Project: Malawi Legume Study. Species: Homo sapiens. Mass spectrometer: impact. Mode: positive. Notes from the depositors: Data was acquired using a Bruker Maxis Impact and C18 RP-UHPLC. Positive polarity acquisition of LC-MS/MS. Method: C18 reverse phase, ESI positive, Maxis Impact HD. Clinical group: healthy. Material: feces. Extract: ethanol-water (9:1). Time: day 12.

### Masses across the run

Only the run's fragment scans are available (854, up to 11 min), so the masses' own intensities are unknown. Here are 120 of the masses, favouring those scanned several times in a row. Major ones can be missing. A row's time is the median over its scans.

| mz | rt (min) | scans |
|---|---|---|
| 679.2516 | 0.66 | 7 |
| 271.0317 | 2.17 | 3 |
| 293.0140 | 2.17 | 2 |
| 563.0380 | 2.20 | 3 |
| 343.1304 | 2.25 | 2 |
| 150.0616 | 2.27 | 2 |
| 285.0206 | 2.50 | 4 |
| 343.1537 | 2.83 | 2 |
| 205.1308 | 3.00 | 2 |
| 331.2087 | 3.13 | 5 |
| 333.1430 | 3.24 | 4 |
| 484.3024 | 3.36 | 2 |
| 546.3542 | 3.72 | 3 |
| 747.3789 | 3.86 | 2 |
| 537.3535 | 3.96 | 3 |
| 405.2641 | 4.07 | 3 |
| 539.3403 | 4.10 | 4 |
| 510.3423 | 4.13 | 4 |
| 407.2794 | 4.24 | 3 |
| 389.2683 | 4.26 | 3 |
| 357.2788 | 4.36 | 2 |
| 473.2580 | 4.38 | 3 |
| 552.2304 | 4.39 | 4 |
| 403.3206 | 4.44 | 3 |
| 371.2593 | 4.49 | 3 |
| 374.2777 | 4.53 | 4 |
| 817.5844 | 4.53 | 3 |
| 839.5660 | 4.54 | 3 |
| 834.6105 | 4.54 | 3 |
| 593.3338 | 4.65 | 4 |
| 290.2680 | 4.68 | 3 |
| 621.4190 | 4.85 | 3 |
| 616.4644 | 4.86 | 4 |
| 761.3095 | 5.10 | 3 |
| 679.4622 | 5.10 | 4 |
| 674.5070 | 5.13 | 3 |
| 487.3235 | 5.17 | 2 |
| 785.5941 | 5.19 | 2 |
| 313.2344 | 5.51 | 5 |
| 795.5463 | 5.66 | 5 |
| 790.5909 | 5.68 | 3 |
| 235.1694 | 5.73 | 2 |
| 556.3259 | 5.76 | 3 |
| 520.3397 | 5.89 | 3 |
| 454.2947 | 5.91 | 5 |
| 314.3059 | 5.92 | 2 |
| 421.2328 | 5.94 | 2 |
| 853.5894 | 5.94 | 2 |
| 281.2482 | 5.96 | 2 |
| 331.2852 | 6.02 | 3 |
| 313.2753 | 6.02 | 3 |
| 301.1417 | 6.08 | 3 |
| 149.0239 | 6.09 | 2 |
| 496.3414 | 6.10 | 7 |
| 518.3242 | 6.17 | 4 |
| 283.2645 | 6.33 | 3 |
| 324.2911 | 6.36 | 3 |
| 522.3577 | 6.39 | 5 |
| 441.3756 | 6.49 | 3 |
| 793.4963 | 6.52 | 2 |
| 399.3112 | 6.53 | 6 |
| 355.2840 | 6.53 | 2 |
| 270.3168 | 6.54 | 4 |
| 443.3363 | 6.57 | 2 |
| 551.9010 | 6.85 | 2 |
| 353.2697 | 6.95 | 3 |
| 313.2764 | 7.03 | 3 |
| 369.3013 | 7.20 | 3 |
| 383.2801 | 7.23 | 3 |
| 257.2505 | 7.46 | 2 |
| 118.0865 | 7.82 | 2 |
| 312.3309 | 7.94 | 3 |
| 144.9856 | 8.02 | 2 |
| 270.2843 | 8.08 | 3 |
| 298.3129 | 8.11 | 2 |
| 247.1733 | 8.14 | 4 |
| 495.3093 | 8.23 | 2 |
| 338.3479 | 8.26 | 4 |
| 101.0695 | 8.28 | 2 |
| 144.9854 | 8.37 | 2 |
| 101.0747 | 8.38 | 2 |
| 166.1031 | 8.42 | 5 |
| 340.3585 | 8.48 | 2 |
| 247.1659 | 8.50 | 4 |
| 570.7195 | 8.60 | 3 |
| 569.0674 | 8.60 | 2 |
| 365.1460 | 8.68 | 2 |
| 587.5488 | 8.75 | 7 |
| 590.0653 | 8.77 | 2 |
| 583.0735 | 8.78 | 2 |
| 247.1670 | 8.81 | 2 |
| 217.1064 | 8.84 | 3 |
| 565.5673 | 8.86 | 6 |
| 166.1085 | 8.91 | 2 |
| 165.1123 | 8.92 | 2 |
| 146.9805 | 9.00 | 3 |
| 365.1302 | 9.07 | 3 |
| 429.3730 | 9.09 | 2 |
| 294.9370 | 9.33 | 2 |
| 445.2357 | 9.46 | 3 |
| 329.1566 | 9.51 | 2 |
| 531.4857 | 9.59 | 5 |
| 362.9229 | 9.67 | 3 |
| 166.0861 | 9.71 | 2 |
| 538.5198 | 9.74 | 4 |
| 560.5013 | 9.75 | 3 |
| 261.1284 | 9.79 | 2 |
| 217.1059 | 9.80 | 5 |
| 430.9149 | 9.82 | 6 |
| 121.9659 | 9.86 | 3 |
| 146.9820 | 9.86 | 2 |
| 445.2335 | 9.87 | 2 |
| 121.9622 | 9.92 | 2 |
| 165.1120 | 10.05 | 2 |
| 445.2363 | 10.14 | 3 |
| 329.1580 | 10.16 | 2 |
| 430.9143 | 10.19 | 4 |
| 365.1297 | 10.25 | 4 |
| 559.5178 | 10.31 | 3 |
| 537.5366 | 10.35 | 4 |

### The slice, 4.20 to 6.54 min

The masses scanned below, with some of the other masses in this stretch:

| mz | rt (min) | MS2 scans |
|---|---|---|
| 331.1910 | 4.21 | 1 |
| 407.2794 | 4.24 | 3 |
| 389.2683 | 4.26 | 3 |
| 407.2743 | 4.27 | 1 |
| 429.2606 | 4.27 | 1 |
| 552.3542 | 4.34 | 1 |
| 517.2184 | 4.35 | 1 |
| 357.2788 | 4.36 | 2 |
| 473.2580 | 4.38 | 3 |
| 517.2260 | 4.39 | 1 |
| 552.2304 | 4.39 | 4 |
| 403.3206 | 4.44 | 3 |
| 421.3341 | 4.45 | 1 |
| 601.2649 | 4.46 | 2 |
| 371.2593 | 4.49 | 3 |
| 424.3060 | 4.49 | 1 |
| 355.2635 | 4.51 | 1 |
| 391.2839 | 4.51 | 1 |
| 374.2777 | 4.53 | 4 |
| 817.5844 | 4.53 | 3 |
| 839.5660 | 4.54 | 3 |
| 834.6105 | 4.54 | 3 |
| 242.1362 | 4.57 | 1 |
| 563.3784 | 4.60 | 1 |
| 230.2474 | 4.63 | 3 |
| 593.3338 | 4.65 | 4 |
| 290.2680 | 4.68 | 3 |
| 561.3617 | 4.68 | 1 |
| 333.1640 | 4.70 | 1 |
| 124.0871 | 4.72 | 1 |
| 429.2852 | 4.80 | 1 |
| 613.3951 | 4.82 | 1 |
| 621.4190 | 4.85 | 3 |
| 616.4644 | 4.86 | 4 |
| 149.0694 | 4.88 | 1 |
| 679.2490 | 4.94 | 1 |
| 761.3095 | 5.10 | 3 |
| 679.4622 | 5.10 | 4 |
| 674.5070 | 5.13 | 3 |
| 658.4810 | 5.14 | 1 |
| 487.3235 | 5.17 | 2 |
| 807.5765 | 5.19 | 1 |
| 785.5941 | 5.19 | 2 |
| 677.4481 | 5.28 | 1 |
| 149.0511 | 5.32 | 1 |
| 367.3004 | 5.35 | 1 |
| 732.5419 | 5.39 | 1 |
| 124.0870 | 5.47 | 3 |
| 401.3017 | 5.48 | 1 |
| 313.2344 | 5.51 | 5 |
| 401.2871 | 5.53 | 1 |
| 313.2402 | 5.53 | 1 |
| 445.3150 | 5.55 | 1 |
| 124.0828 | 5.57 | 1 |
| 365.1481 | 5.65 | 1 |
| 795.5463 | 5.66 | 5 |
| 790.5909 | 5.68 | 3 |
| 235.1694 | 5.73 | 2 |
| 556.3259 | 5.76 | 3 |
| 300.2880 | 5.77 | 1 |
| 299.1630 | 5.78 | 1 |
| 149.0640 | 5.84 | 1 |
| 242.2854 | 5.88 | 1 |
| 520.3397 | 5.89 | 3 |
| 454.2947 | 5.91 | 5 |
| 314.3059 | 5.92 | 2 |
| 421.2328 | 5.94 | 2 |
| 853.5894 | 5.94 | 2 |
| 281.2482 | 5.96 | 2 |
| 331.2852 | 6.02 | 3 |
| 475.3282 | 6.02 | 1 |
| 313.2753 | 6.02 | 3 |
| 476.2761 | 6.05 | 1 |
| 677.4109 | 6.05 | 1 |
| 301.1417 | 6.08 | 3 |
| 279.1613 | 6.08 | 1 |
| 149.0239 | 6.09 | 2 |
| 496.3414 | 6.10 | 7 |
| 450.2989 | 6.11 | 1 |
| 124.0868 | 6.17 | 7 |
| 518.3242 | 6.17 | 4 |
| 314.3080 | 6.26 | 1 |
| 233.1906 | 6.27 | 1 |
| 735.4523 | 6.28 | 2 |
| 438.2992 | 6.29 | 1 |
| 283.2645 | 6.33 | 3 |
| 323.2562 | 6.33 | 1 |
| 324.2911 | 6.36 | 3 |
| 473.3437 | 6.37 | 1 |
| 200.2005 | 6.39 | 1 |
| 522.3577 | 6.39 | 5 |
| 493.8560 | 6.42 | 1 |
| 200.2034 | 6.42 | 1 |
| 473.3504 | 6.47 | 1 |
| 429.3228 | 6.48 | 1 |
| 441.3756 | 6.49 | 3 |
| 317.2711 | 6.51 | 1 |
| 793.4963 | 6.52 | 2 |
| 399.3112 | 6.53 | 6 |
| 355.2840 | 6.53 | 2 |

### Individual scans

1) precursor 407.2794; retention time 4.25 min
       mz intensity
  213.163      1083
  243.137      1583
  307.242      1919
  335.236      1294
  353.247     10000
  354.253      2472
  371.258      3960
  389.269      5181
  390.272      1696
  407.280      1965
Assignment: Assigned product ions: 389.269 C24H37O4+, 371.258 C24H35O3+, 353.247 C24H33O2+. Level 3: C24H38O5 | [M+H]+ | 3-alpha-7-beta-12-keto or isomer | O=C1CC2C(C(O)CC3CC(O)CCC32C)C2CCC(C(C)CCC(=O)O)C12C The isomer 7-Ketodeoxycholic acid (CC(CCC(=O)O)C1CCC2C3C(=O)CC4CC(O)CCC4(C)C3CC(O)C12C) fits about as well. Compound class: Lipids and lipid-like molecules > Steroids and steroid derivatives.

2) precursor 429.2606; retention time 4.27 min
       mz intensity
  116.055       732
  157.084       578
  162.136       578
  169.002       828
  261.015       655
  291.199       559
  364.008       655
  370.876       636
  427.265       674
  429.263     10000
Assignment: Elutes with scan 1, and together they fit one molecule, C24H38O5, as [M+H]+ there and [M+Na]+ here. So this ion is probably C24H38NaO5+.

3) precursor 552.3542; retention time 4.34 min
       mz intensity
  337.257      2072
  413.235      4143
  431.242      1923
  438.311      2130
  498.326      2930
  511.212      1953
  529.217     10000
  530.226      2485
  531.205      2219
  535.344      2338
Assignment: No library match. No formula scored well.

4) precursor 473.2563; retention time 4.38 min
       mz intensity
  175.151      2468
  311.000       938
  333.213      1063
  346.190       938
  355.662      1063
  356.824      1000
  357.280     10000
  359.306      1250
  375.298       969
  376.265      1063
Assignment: Assigned product ions: 357.280 C21H41O2S+, 175.151 C10H23S+. Likely formula C24H40O7S ([M+H]+, ion C24H41O7S+). (p = 0.72) Likely class: Steroids and steroid derivatives.

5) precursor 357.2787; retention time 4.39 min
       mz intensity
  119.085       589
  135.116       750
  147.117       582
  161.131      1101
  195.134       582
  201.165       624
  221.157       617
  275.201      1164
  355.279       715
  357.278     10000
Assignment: Ion formula C24H37O2+; adduct and structure open.

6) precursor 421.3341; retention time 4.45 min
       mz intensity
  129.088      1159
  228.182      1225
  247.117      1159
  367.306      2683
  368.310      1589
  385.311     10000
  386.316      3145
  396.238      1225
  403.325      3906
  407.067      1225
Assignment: Best ion formula, uncertain: C26H45O4+.

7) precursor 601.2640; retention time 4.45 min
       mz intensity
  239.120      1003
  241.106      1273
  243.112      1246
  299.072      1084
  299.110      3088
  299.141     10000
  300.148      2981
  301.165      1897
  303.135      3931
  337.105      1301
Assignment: Likely formula C33H36N4O7 ([M+H]+, ion C33H37N4O7+). (p = 0.86) Likely class: Tetrapyrroles and derivatives. A better scan would help confirm this.

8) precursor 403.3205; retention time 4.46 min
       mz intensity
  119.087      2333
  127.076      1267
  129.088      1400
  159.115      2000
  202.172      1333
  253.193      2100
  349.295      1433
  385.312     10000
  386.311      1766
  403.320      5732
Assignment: Peaks explained: 385.312 C26H41O2+, 127.076 C7H11O2+. Ion formula C26H43O3+; adduct and structure open. Much of the strong signal is not assigned to this ion.

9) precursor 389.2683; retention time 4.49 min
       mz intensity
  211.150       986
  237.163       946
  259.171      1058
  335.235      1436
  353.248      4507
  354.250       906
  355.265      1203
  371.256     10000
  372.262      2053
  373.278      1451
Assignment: This mass peaks at the same time as that of scan 1, and together they fit one molecule, C24H38O5, as [M+H]+ there and [M+H-H2O]+ here. Without that clue: Fragments: 371.256 C24H35O3+, 353.248 C24H33O2+, 335.235 C24H31O+, 259.171 C17H23O2+. [M+H-2H2O]+ of C24H40O6; a weak lead is 2b-Hydroxycholate, CC(CCC(=O)O)C1CCC2C3C(O)CC4CC(O)C(O)CC4(C)C3CC(O)C12C or something close to it. (p = 0.59) Likely class: Steroids and steroid derivatives.

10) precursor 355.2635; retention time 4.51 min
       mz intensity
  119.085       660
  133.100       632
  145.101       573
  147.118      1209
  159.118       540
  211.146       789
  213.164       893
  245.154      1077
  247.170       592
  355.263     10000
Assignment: Assigned ions: 247.170 C16H23O2+, 245.154 C16H21O2+, 213.164 C16H21+, 147.118 C11H15+, 133.100 C10H13+, 119.085 C9H11+. Likely formula C24H38O4 ([M+H-2H2O]+, ion C24H35O2+). (p = 0.85) Likely class: Steroids and steroid derivatives.

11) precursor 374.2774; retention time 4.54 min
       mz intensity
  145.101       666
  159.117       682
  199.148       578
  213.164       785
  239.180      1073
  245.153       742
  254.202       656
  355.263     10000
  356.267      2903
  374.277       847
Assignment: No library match. No formula scored well. Small ions: 159.117 C12H15+, 145.101 C11H13+.

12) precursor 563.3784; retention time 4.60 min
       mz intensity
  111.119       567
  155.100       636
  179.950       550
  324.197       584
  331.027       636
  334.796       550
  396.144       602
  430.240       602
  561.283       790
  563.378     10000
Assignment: Best ion formula, uncertain: C27H56NaO10+. This ion alone may not settle the call.

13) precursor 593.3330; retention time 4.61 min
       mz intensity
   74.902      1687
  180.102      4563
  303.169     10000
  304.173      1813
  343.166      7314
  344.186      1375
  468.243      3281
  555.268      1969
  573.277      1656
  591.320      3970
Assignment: Fragments: 343.166 C19H23N2O4+, 303.169 C17H23N2O3+, 180.102 C10H14NO2+. Likely formula C33H44N4O6 ([M+H]+, ion C33H45N4O6+). (p = 0.88). Likely class: Tetrapyrroles and derivatives.
Chance of each structure for C33H44N4O6 [M+H]+:
- Urobilinogen, CCC1=C(C)C(Cc2[nH]c(Cc3[nH]c(CC4NC(=O)C(C)=C4CC)c(C)c3CCC(=O)O)c(CCC(=O)O)c2C)NC1=O 0.46
- CCC1=C(C)C(Cc2[nH]c(Cc3[nH]c(CC4NC(=O)C(CC)=C4C)c(C)c3CCC(=O)O)c(CCC(=O)O)c2C)NC1=O 0.04
- CCC1=C(C)C(Cc2[nH]c(Cc3[nH]c(C=C4NC(=O)C(C)C4CC)c(C)c3CCC(=O)O)c(CCC(=O)O)c2C)NC1=O 0.03
- something else 0.47

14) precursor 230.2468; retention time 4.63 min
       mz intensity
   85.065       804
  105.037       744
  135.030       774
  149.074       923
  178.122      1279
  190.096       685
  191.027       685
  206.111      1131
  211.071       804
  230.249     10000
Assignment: Best ion formula, uncertain: C14H32NO+. A better scan would help confirm this.

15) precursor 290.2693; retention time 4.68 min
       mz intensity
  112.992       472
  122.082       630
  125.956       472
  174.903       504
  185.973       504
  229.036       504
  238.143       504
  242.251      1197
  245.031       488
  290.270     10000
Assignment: Best ion formula, uncertain: C16H36NO3+.

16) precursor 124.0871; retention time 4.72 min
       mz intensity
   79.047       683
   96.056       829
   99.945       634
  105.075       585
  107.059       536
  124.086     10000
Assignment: Likely formula C6H9N3 ([M+H]+, ion C6H10N3+).

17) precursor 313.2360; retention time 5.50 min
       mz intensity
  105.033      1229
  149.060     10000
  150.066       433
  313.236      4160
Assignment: Best ion formula, uncertain: C18H33O4+. A better scan would help confirm this. (p = 0.82)

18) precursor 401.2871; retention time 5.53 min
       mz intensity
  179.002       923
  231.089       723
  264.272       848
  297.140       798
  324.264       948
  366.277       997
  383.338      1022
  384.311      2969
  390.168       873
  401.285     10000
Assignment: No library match. No formula scored well.

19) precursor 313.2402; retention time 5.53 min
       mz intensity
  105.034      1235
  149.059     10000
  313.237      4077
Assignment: Best ion formula, uncertain: C18H33O4+. A better scan would help confirm this. (p = 0.80)

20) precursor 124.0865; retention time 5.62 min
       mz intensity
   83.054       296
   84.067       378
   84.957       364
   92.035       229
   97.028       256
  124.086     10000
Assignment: Best ion formula, uncertain: C6H10N3+. A better scan would help confirm this.

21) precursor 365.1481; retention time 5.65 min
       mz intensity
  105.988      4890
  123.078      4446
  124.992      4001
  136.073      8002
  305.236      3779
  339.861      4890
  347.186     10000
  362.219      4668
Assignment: Best ion formula, uncertain: C26H22P+. Possibly formed in the source.

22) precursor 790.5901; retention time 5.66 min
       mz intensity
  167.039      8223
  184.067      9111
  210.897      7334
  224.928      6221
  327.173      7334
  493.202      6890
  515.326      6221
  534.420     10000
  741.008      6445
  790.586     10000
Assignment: Best ion formula, uncertain: C39H84NO14+. This ion alone may not settle the call. Much of the strong signal is not assigned to this ion.

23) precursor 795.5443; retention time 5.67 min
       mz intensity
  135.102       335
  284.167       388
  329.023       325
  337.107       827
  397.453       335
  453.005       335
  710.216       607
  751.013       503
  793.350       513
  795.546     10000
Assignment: Best ion formula, uncertain: C39H80NaO14+. This ion alone may not settle the call.

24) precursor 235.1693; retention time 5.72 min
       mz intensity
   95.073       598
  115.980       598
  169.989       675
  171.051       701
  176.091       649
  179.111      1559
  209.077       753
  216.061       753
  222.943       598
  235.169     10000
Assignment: Best ion formula, uncertain: C15H23O2+. A better scan would help confirm this.

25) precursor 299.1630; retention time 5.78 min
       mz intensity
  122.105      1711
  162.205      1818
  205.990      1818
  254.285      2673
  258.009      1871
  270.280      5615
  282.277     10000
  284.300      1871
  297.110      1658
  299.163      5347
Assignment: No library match. No formula scored well.

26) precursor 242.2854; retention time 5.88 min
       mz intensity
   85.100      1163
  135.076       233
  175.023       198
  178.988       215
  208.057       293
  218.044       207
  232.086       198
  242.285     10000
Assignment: Ion formula C16H36N+; adduct and structure open.

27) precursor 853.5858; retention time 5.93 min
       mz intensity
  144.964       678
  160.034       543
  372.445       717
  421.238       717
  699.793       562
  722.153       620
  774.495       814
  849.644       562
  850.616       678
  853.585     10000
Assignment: Ion formula C42H86NaO15+; adduct and structure open. This ion alone may not settle the call.

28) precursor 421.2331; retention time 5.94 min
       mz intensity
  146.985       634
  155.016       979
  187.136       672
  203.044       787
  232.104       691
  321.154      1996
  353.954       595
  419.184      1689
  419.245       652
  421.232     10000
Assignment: Ion formula C18H39NaO7P+; adduct and structure open. A better scan would help confirm this.

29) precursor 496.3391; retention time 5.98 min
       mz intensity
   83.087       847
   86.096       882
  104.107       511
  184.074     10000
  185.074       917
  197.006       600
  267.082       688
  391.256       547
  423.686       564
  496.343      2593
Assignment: Assigned product ions: 184.074 C5H15NO4P+, 104.107 C5H14NO+, 86.096 C5H12N+. Level 3: LPC 16:0 | C24H50NO7P | [M+H]+. The spectrum gives chain length, not branching or attachment site.

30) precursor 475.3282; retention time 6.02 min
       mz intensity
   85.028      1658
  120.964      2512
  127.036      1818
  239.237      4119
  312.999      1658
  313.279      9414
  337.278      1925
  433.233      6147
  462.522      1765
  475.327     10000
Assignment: Best ion formula, uncertain: C25H47O8+. A better scan would help confirm this. Much of the strong signal is not assigned to this ion.

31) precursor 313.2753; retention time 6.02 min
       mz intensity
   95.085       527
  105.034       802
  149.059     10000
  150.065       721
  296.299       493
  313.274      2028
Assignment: Best ion formula, uncertain: C19H37O3+. A better scan would help confirm this.

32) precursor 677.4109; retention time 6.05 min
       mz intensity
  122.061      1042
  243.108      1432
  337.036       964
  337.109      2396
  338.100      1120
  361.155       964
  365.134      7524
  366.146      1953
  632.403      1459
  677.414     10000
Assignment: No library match. No formula scored well. Small ions: 122.061 C7H8NO+.

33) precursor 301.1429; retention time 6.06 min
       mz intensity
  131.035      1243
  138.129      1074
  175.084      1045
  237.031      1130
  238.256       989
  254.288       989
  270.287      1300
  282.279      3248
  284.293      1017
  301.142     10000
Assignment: Best ion formula, uncertain: C16H22NaO4+. A better scan would help confirm this.

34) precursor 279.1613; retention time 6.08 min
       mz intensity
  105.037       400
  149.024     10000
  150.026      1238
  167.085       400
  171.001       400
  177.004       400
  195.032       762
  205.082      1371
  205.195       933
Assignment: Assigned product ions: 167.085 C13H11+, 149.024 C8H5O3+. Likely formula C16H22O4 ([M+H]+, ion C16H23O4+). (p = 0.70). Likely class: Benzene and substituted derivatives.
Chance of each structure for C16H22O4 [M+H]+:
- Dibutyl phthalate, CCCCOC(=O)c1ccccc1C(=O)OCCCC 0.13
- Diisobutyl phthalate, CC(C)COC(=O)c1ccccc1C(=O)OCC(C)C 0.05
- something else 0.82

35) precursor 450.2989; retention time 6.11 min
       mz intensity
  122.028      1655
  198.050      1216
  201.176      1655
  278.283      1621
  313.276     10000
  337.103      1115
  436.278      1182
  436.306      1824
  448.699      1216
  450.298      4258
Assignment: A weak lead: LPE O-17:2, C22H44NO6P, [M+H]+. A better scan would help confirm this. (p = 0.64)

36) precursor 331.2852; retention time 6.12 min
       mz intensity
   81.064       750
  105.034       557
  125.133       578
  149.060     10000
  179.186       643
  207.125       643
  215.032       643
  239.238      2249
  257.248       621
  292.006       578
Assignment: Assigned ions: 257.248 C16H33O2+, 239.238 C16H31O+, 125.133 C9H17+. Best ion formula, uncertain: C19H39O4+. Possibly formed in the source.

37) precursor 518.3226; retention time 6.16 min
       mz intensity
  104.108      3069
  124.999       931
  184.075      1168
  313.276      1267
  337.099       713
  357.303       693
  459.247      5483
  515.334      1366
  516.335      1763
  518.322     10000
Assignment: Appears at about the same time as scan 29, and together they fit one molecule, C24H50NO7P, as [M+H]+ there and [M+Na]+ here. Assigned product ions: 459.247 C21H41NaO7P+, 313.276 C19H37O3+, 104.108 C5H14NO+. Probably LPC 16:0, C24H50NO7P, as [M+Na]+. (p = 0.74)

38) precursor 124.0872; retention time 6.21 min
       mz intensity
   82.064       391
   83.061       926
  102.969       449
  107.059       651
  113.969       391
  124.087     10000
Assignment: Peaks explained: 83.061 C4H7N2+, 82.064 C5H8N+. Ion formula C6H10N3+; adduct and structure open.

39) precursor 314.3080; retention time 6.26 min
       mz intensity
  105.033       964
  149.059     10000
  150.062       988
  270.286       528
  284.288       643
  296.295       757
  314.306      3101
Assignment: Best ion formula, uncertain: C19H40NO2+. A better scan would help confirm this.

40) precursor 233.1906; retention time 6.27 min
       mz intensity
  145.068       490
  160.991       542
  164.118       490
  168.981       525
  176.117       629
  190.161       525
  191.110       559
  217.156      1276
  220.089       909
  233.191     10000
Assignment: Best ion formula, uncertain: C16H25O+. A better scan would help confirm this.

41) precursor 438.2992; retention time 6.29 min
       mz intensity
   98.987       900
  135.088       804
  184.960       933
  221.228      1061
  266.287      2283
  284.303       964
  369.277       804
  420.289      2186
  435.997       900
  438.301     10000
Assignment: Ion formula C21H45NO6P+; adduct and structure open. A better scan would help confirm this.

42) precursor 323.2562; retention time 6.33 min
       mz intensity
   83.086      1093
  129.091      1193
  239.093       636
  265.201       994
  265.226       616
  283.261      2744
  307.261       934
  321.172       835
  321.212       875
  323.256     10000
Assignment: Best ion formula, uncertain: C20H35O3+. A better scan would help confirm this.

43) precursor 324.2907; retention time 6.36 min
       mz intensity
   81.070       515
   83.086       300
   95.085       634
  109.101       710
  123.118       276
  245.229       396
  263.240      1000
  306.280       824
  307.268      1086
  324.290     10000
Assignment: Peaks explained: 306.280 C20H36NO+, 109.101 C8H13+. Ion formula C20H38NO2+; adduct and structure open.

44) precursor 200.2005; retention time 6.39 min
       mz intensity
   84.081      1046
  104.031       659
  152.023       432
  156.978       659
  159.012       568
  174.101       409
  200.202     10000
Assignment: Best ion formula, uncertain: C12H26NO+.

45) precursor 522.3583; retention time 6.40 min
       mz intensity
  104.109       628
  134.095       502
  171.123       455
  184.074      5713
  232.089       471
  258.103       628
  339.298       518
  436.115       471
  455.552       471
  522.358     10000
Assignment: Best ion formula, uncertain: C26H53NO7P+. (p = 0.87) Likely class: Glycerophospholipids.

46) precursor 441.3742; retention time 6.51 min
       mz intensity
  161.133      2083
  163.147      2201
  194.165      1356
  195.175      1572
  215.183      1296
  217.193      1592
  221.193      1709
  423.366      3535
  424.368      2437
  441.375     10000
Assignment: Fragments: 163.147 C12H19+, 161.133 C12H17+. Ion formula C30H49O2+; adduct and structure open.

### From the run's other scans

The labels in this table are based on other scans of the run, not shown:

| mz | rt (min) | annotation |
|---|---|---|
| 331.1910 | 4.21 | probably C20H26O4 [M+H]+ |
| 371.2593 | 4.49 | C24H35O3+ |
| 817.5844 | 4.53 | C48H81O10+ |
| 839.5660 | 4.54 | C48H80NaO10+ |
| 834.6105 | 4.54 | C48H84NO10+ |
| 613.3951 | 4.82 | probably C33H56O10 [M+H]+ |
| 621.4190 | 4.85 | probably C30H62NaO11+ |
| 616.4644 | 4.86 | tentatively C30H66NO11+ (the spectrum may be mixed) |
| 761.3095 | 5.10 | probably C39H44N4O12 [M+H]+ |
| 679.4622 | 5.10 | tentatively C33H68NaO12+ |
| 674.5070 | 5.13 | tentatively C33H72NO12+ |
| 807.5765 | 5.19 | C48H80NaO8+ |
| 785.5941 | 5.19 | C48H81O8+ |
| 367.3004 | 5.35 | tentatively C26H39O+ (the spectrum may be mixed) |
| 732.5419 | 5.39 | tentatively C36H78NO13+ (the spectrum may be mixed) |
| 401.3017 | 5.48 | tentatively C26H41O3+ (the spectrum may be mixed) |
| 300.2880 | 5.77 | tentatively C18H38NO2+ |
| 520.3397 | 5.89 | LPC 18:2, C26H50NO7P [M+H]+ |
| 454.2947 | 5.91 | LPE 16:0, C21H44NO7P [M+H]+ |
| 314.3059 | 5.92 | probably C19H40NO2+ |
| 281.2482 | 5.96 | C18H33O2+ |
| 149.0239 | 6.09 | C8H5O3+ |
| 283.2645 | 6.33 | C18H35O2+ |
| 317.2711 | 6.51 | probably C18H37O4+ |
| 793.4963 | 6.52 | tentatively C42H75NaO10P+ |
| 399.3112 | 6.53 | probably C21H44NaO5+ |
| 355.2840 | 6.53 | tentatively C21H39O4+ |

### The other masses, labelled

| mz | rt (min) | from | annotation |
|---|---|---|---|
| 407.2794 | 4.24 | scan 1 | tentatively 3-alpha-7-beta-12-keto or an isomer, C24H38O5 [M+H]+ |
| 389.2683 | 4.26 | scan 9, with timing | tentatively 2b-Hydroxycholate or an isomer, C24H40O6 [M+H-2H2O]+, though it may just be [M+H-H2O]+ of the molecule that gives 407.2794 (tentatively 3-alpha-7-beta-12-keto or an isomer) |
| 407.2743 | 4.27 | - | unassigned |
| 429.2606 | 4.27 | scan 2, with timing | probably [M+Na]+ of the molecule that gives 407.2794 (tentatively 3-alpha-7-beta-12-keto or an isomer) |
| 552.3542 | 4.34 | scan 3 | unassigned |
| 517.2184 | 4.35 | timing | probably [M+2Na-H]+ of the molecule that gives 473.2580 (C24H40O7S) |
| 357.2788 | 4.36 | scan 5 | probably C24H37O2+ |
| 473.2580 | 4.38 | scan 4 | probably C24H40O7S [M+H]+ |
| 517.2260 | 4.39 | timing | probably [M+2Na-H]+ of the molecule that gives 473.2580 (C24H40O7S) |
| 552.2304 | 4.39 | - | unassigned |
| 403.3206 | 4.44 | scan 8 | probably C26H43O3+ (the spectrum may be mixed) |
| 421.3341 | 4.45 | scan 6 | tentatively C26H45O4+ |
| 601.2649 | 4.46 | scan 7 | probably C33H36N4O7 [M+H]+ |
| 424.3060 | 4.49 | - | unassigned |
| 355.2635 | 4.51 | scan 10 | probably C24H38O4 [M+H-2H2O]+ |
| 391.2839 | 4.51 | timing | probably [M+H]+ of the molecule that gives 355.2635 (C24H38O4) |
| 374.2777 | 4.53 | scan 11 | unassigned |
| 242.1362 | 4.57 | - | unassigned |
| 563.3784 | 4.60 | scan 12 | tentatively C27H56NaO10+ |
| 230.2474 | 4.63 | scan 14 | tentatively C14H32NO+ |
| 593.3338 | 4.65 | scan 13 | probably C33H44N4O6 [M+H]+ |
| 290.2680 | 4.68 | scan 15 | tentatively C16H36NO3+ |
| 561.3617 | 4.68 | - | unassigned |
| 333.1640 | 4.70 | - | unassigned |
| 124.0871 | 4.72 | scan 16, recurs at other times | probably C6H9N3 [M+H]+ (perhaps background, or a peak's tail) |
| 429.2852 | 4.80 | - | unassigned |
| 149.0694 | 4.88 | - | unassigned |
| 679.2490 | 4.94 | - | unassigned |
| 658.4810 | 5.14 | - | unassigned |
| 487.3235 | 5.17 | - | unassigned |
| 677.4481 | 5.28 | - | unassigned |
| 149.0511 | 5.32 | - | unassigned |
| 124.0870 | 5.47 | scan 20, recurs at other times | tentatively C6H10N3+ (perhaps background, or a peak's tail) |
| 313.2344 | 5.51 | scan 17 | tentatively C18H33O4+ |
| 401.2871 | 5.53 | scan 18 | unassigned |
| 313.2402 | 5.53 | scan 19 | tentatively C18H33O4+ |
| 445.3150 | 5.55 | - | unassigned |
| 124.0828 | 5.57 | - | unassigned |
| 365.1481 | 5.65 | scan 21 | tentatively C26H22P+ |
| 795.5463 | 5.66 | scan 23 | tentatively C39H80NaO14+ |
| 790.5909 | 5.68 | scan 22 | tentatively C39H84NO14+ (the spectrum may be mixed) |
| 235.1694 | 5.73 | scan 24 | tentatively C15H23O2+ |
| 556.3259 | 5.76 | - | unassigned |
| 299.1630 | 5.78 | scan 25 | unassigned |
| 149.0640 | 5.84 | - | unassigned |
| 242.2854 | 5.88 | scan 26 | probably C16H36N+ |
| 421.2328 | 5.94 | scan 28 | probably C18H39NaO7P+ |
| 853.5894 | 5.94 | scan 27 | probably C42H86NaO15+ |
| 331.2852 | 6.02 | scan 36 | tentatively C19H39O4+ |
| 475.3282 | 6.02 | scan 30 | tentatively C25H47O8+ (the spectrum may be mixed) |
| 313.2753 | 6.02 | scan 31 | tentatively C19H37O3+ |
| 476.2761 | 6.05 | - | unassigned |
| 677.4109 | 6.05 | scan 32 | unassigned |
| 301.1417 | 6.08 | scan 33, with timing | probably [M+Na]+ of the molecule that gives 279.1613 (C16H22O4) |
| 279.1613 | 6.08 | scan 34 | probably C16H22O4 [M+H]+ |
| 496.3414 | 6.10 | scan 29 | LPC 16:0, C24H50NO7P [M+H]+ |
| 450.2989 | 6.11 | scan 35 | tentatively LPE O-17:2, C22H44NO6P [M+H]+ |
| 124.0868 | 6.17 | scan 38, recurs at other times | probably C6H10N3+ (perhaps background, or a peak's tail) |
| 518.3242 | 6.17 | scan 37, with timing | probably [M+Na]+ of the molecule that gives 496.3414 (LPC 16:0) |
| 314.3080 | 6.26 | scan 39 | tentatively C19H40NO2+ |
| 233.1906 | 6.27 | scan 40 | tentatively C16H25O+ |
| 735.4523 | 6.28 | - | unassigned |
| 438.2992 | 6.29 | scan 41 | probably C21H45NO6P+ |
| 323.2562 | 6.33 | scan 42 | tentatively C20H35O3+ |
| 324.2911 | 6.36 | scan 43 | probably C20H38NO2+ |
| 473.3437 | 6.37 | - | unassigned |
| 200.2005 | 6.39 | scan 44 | tentatively C12H26NO+ |
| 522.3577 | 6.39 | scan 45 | tentatively C26H53NO7P+ |
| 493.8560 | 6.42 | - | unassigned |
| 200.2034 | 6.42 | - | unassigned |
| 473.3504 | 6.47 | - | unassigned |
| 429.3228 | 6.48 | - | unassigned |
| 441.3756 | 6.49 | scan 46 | probably C30H49O2+ |

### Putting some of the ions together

- At 4.24 min, 2 masses probably come from one molecule, tentatively 3-alpha-7-beta-12-keto or an isomer (C24H38O5): 407.2794 [M+H]+ and 429.2606 [M+Na]+.
- At 4.38 min, 3 masses probably come from one molecule, C24H40O7S: 473.2580 [M+H]+, 517.2184 [M+2Na-H]+ and 517.2260 [M+2Na-H]+.
- At 4.51 min, 2 masses probably come from one molecule, C24H38O4: 355.2635 [M+H-2H2O]+ and 391.2839 [M+H]+.
- At 6.08 min, 2 masses probably come from one molecule, C16H22O4: 279.1613 [M+H]+ and 301.1417 [M+Na]+.
- At 6.10 min, 2 masses probably come from one molecule, LPC 16:0 (C24H50NO7P): 496.3414 [M+H]+ and 518.3242 [M+Na]+.